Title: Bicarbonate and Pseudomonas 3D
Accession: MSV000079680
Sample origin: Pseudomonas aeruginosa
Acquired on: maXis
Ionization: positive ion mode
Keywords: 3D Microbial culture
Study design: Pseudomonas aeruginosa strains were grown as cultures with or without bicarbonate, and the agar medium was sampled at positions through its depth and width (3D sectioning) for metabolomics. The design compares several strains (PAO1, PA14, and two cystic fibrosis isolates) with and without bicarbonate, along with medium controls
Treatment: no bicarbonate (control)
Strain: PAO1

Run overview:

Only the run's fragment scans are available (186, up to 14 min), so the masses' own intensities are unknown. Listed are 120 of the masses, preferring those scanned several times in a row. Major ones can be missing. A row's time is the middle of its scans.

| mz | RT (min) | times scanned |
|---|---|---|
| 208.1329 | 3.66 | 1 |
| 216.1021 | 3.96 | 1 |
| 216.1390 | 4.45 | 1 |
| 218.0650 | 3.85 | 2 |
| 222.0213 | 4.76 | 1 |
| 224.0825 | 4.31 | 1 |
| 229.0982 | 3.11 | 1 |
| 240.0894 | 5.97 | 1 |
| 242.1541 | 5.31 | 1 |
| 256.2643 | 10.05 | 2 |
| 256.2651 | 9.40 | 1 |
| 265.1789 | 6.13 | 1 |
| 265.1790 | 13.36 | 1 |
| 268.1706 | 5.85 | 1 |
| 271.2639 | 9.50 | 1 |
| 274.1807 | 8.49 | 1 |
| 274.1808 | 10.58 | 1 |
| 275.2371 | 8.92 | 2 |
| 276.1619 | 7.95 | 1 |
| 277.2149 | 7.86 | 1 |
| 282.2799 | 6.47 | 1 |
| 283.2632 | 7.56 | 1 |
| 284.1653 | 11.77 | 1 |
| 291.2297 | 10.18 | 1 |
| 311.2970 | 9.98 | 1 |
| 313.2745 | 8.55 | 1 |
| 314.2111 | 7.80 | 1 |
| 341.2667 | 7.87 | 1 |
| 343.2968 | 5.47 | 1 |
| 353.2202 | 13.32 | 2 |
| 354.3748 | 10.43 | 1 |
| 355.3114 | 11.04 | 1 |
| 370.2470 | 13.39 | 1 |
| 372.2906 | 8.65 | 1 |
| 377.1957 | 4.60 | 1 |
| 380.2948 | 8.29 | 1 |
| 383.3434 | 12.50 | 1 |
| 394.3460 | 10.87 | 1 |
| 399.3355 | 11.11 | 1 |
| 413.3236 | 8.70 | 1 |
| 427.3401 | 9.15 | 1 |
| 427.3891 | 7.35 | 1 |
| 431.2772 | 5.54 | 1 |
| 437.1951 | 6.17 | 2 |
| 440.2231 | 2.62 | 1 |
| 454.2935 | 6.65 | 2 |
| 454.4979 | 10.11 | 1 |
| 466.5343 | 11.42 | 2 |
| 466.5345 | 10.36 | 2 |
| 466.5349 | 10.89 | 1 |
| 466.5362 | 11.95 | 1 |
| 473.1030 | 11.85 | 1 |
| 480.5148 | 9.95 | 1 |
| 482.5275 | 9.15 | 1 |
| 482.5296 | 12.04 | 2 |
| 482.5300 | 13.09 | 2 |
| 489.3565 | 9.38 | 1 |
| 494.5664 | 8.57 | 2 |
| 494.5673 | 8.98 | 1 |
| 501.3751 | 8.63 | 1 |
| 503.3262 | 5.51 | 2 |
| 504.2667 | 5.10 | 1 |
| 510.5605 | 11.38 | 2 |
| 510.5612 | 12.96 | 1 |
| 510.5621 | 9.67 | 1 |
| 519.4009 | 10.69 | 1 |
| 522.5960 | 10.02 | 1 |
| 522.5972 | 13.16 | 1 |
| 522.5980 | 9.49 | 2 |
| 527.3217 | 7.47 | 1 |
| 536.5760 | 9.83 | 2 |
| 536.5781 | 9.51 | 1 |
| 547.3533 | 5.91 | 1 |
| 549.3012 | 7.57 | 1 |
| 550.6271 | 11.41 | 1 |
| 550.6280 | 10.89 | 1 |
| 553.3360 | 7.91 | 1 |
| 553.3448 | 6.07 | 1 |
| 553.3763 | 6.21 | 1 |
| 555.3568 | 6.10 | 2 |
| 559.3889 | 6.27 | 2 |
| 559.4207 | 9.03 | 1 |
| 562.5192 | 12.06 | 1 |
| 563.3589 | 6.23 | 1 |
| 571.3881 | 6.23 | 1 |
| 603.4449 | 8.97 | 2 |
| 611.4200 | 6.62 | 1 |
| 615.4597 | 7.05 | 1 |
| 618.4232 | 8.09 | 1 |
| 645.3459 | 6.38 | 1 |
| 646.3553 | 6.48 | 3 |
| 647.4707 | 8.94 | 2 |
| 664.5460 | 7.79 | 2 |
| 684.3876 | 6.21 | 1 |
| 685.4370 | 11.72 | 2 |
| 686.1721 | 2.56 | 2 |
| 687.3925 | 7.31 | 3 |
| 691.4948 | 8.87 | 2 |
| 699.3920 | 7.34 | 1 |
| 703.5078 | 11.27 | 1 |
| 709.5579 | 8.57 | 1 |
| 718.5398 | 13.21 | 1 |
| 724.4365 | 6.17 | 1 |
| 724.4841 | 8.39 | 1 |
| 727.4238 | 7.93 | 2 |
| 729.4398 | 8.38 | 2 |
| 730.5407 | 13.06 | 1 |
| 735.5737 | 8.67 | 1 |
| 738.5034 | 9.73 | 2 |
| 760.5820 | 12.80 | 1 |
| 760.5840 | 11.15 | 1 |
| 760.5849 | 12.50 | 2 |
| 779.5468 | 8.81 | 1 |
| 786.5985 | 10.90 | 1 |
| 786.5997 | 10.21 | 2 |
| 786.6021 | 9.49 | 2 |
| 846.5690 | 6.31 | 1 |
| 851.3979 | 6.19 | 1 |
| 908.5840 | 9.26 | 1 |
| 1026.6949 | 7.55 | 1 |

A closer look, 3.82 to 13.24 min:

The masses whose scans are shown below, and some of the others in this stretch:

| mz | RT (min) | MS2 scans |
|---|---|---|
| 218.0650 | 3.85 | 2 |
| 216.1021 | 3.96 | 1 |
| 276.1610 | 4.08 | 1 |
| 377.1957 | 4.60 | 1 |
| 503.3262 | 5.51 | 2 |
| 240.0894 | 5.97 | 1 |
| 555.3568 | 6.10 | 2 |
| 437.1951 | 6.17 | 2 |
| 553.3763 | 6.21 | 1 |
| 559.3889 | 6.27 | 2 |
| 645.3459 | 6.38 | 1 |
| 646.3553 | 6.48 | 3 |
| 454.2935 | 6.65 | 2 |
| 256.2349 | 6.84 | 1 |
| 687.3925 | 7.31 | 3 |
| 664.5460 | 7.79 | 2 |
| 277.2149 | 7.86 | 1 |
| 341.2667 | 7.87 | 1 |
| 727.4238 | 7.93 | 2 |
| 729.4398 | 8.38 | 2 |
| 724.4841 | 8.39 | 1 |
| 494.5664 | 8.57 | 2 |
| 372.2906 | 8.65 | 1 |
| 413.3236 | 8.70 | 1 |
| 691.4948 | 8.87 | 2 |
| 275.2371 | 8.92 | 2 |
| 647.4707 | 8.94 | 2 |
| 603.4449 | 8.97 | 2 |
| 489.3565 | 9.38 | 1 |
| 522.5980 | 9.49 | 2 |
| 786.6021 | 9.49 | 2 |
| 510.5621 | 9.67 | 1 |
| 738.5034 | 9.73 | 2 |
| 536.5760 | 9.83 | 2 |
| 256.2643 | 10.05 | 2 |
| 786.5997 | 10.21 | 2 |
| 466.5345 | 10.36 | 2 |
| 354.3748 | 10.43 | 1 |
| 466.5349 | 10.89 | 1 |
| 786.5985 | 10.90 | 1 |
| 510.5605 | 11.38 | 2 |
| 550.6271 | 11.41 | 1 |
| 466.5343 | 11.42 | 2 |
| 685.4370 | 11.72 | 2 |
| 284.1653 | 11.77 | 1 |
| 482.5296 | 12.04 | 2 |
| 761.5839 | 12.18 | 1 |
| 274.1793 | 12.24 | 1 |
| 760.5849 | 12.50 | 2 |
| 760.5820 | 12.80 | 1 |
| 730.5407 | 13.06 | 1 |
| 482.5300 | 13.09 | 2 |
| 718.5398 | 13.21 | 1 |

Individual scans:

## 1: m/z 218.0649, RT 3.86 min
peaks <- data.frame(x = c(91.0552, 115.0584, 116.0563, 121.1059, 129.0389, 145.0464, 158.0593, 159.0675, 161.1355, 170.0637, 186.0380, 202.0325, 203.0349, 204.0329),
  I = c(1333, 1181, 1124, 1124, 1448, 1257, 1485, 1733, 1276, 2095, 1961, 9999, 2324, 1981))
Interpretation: Ion formula probably C12H12NOS+. A better scan would help confirm this.

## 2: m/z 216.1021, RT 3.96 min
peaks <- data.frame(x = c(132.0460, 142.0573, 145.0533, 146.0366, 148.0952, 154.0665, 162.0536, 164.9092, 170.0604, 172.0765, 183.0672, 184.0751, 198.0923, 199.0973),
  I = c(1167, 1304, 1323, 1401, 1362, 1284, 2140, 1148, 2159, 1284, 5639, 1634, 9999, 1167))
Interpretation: Likely formula C13H13NO2 ([M+H]+, ion C13H14NO2+). (p = 0.83).
Peak assignments: 198.0923: C13H12NO+ | 184.0751: C12H10NO+ | 183.0672: C12H9NO+• | 172.0765: C11H10NO+ | 170.0604: C11H8NO+ | 162.0536: C9H8NO2+ | 146.0366: C9H6O2+•

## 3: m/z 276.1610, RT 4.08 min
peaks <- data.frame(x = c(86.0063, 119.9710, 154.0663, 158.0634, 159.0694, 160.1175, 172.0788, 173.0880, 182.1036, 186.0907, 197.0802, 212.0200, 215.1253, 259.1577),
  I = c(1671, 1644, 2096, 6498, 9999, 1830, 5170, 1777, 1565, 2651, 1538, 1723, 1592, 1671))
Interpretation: Likely formula C16H21NO3 ([M+H]+, ion C16H22NO3+). Some main peaks are unassigned, so the spectrum may be mixed.

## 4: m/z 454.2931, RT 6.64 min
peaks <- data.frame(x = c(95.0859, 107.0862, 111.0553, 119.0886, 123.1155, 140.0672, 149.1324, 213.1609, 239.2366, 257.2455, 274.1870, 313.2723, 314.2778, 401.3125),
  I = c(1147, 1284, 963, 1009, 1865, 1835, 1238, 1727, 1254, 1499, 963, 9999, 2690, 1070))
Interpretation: Lipid: LPE 16:0 (C21H44NO7P, [M+H]+). The spectrum gives chain length, not branching or attachment site.
Peak assignments: 313.2723: C19H37O3+ | 257.2455: C16H33O2+ | 239.2366: C16H31O+ | 149.1324: C11H17+ | 123.1155: C9H15+ | 107.0862: C8H11+ | 95.0859: C7H11+

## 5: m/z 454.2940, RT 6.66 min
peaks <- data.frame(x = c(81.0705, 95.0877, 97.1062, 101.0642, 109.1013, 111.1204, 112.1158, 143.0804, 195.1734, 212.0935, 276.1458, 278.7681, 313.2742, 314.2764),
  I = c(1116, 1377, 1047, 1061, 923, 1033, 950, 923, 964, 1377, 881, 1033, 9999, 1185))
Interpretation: [M+H]+ of LPE 16:0, C21H44NO7P (rule-based lipid annotation). The spectrum gives chain length, not branching or attachment site.
Peak assignments: 313.2742: C19H37O3+ | 195.1734: C13H23O+ | 109.1013: C8H13+ | 81.0705: C6H9+

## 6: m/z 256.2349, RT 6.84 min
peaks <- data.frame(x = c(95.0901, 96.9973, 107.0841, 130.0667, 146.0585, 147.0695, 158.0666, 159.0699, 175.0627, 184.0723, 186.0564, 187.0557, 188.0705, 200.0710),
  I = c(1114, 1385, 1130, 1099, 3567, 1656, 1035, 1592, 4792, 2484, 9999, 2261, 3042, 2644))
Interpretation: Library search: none. No formula scored well.

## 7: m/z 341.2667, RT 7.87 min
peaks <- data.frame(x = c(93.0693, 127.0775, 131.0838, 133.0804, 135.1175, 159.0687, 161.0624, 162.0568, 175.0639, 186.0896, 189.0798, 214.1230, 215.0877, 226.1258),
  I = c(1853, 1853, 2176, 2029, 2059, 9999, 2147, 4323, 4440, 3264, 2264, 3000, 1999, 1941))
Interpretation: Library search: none. No formula scored well. By mass alone: 135.1175 C10H15+, 93.0693 C7H9+.

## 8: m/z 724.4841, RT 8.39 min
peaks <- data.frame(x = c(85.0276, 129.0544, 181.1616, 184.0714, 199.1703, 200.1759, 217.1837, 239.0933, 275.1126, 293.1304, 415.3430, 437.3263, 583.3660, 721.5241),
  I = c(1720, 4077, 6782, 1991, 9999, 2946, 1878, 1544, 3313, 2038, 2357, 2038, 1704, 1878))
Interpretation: Ion formula probably C36H70NO13+. (p = 0.81).
Peak assignments: 583.3660: C28H55O12+ | 415.3430: C24H47O5+ | 293.1304: C23H17+ | 275.1126: C12H19O7+ | 239.0933: C15H13NO2+• | 217.1837: C15H23N+• | 199.1703: C12H23O2+ | 129.0544: C6H9O3+ | 85.0276: C4H5O2+
Ranked candidates for C36H66O13 [M+NH4]+: 18% CCCCCCOC(=O)CCCCCCCC=CCCCCCCC(C)OC1OC(CO)C(O)C(O)C1OC1OC(CO)C(O)C(O)C1O | 13% CCCCCCCCCC(CC(=O)O)OC(=O)CC(CCCCCCCCC)OC1OC(C)C(O)C(O)C1OC1OC(C)C(O)C(O)C1O | 69% none of these

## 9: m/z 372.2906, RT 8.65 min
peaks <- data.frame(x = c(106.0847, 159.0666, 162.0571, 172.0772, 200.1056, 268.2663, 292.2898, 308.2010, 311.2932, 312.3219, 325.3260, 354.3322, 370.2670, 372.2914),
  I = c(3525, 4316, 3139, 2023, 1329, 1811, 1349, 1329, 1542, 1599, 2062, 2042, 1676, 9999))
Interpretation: Ion formula probably C24H38NO2+. Some main peaks are unassigned, so the spectrum may be mixed.

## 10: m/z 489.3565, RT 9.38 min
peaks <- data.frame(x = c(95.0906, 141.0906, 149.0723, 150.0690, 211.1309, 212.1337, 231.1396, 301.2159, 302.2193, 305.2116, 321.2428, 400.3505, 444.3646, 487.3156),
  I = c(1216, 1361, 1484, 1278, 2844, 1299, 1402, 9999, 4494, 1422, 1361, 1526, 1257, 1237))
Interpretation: Ion formula probably C30H49O5+.

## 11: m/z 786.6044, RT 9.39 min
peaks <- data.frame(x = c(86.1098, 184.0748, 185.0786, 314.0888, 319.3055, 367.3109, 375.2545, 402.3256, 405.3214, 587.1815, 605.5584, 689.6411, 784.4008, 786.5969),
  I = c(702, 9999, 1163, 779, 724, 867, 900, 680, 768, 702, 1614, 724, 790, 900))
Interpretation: phosphatidylcholine; PC 36:2; C44H84NO8P; [M+H]+.
Peak assignments: 786.5969: C44H85NO8P+ precursor | 605.5584: C36H78O4P+ | 184.0748: C12H10NO+

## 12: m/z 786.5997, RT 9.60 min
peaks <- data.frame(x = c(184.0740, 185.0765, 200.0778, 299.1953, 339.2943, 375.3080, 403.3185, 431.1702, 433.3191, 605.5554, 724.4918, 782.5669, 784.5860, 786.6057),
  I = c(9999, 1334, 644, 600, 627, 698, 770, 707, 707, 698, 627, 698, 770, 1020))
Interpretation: The ion is C44H85NO8P+. (p = 0.97). Likely class: Glycerophospholipids.
Peak assignments: 786.6057: C44H85NO8P+ precursor | 403.3185: C26H43O3+ | 375.3080: C21H43O5+

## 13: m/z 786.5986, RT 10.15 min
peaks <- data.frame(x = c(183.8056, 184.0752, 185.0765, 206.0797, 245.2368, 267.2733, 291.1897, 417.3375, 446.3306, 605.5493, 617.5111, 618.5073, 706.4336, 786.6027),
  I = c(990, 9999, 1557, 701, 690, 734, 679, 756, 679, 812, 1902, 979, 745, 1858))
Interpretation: The ion is C44H85NO8P+. (p = 1.00). Likely class: Glycerophospholipids.
Peak assignments: 786.6027: C44H85NO8P+ precursor | 618.5073: C38H68NO5+ | 617.5111: C39H69O5+ | 605.5493: C39H73O4+ | 417.3375: C27H45O3+ | 206.0797: C11H12NO3+ | 184.0752: C12H10NO+

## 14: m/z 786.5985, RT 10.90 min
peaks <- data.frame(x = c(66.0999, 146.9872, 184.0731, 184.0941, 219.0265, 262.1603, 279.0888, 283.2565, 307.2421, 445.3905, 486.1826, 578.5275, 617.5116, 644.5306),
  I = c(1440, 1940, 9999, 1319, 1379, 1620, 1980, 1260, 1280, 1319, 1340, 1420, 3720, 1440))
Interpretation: Level 3: PC 36:2 | C44H84NO8P | [M+H]+.
Peak assignments: 644.5306: C41H73O3P+• | 617.5116: C39H69O5+ | 578.5275: C33H73NO4P+ | 307.2421: C23H31+ | 262.1603: C19H20N+ | 219.0265: C4H12O8P+ | 184.0731: C5H15NO4P+

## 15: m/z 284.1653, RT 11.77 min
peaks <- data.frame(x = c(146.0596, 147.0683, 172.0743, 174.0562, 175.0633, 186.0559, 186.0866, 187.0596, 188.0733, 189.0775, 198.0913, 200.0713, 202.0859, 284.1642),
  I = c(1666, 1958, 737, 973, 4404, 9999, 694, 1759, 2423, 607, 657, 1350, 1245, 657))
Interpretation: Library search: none. Ranked ion formulas (unconfirmed): C18H22NO2+ 0.89. The first would be C18H21NO2 as [M+H]+. Under C18H22NO2+: peaks explained: 202.0859 C12H12NO2+, 200.0713 C12H10NO2+, 198.0913 C13H12NO+, 186.0559 C11H8NO2+, 172.0743 C11H10NO+, 146.0596 C9H8NO+.

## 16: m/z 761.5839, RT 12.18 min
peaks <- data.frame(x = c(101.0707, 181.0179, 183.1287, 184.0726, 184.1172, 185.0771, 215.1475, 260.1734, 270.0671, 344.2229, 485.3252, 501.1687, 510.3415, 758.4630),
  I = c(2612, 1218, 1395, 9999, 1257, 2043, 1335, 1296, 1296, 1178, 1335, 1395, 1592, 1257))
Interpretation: Ion formula probably C41H82N2O8P+.
Peak assignments: 344.2229: C21H30NO3+ | 184.0726: C5H15NO4P+ | 101.0707: C4H9N2O+

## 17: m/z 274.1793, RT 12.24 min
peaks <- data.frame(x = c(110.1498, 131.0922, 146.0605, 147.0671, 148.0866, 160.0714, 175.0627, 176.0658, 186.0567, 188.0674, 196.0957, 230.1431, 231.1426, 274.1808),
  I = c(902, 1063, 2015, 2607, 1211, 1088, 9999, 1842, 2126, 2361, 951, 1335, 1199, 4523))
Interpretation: Likely formula C17H23NO2 ([M+H]+, ion C17H24NO2+). (p = 0.93).
Peak assignments: 274.1808: C17H24NO2+ precursor | 175.0627: C10H9NO2+• | 147.0671: C9H9NO+• | 146.0605: C9H8NO+
Ranked candidates for C17H23NO2 [M+H]+: 8% 3-hydroxy-2-octyl-1H-quinolin-4-one, CCCCCCCCc1nc2ccccc2c(O)c1O (in silico) | 4% 1-hydroxy-2-octylquinolin-4-one, CCCCCCCCc1cc(=O)c2ccccc2n1O | 88% none of these

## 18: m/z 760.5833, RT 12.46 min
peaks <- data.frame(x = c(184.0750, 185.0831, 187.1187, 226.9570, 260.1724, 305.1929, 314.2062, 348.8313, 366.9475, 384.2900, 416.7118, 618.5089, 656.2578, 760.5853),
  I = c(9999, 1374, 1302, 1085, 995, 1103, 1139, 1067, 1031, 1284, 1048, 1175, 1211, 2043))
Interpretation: [M+H]+ of PC 34:1, C42H82NO8P (rule-based lipid annotation).
Peak assignments: 760.5853: C42H83NO8P+ precursor | 384.2900: C25H38NO2+ | 314.2062: C13H33NO5P+ | 185.0831: C12H11NO+• | 184.0750: C12H10NO+

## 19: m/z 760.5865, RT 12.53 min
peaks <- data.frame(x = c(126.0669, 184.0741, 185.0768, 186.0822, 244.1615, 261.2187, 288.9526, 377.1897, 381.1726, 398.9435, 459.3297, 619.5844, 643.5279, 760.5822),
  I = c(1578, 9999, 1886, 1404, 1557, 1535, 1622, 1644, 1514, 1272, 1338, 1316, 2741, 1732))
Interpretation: [M+H]+ of PC 34:1, C42H82NO8P (rule-based lipid annotation).
Peak assignments: 760.5822: C42H83NO8P+ precursor | 643.5279: C41H71O5+

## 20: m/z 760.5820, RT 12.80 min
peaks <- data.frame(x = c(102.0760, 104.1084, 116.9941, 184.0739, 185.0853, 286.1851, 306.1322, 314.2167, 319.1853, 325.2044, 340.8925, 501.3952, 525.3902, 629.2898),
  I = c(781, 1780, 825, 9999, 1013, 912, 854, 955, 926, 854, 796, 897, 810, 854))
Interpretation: Lipid: PC 34:1 (C42H82NO8P, [M+H]+).
Peak assignments: 525.3902: C27H58O7P+

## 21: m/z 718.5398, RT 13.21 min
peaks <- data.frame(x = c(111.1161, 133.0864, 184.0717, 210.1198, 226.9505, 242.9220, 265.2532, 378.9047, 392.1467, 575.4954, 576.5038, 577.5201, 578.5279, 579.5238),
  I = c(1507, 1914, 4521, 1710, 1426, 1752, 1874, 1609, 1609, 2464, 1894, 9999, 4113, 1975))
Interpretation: The ion is C39H77NO8P+. (p = 0.97). Likely class: Glycerophospholipids.
Peak assignments: 578.5279: C33H73NO4P+ | 577.5201: C37H69O4+ | 265.2532: C18H33O+ | 184.0717: C5H15NO4P+ | 111.1161: C8H15+

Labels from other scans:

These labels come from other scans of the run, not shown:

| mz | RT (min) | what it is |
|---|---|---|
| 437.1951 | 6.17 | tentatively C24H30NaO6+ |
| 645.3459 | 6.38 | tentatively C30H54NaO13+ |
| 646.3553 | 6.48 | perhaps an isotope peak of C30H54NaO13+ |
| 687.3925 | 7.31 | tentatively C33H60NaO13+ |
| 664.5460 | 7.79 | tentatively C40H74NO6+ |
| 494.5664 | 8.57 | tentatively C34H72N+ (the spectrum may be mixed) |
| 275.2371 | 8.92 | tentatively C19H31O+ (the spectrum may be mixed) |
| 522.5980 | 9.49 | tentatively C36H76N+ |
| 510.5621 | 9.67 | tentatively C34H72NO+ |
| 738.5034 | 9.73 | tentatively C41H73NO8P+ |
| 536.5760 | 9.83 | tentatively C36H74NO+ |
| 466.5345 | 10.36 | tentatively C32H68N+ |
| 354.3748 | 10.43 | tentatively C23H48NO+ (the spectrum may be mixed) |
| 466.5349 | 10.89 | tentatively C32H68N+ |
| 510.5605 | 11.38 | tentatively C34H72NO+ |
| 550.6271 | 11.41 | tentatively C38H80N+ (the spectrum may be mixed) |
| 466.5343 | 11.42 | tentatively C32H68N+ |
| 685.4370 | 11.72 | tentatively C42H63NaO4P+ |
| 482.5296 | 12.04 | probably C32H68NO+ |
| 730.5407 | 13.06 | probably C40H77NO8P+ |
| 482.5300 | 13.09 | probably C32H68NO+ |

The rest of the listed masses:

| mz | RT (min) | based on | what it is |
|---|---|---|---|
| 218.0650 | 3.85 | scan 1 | tentatively C12H12NOS+ |
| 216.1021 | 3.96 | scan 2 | probably C13H13NO2 [M+H]+ |
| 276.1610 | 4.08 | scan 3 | probably C16H21NO3 [M+H]+ (the spectrum may be mixed) |
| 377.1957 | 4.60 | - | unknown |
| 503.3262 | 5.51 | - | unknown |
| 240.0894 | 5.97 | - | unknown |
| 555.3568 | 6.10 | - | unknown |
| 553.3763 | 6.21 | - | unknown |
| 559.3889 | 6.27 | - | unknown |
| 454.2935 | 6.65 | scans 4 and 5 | LPE 16:0, C21H44NO7P [M+H]+ |
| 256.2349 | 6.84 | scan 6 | unknown |
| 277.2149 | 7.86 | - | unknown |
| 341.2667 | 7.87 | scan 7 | unknown |
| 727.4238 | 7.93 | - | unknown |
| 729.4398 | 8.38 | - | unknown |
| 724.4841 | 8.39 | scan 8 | tentatively C36H70NO13+ |
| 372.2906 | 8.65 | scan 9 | tentatively C24H38NO2+ (the spectrum may be mixed) |
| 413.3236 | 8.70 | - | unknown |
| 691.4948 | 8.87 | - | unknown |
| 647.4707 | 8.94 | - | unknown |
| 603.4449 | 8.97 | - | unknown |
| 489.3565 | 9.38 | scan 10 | tentatively C30H49O5+ |
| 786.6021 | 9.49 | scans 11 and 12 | PC 36:2, C44H84NO8P [M+H]+ |
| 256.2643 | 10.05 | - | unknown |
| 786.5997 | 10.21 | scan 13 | C44H85NO8P+ |
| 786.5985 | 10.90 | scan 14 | PC 36:2, C44H84NO8P [M+H]+ |
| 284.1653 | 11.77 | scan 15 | unknown |
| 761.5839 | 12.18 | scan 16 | tentatively C41H82N2O8P+ |
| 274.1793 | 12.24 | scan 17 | probably C17H23NO2 [M+H]+ |
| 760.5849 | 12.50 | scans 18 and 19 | PC 34:1, C42H82NO8P [M+H]+ |
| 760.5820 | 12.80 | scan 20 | PC 34:1, C42H82NO8P [M+H]+ |
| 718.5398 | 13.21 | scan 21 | C39H77NO8P+ |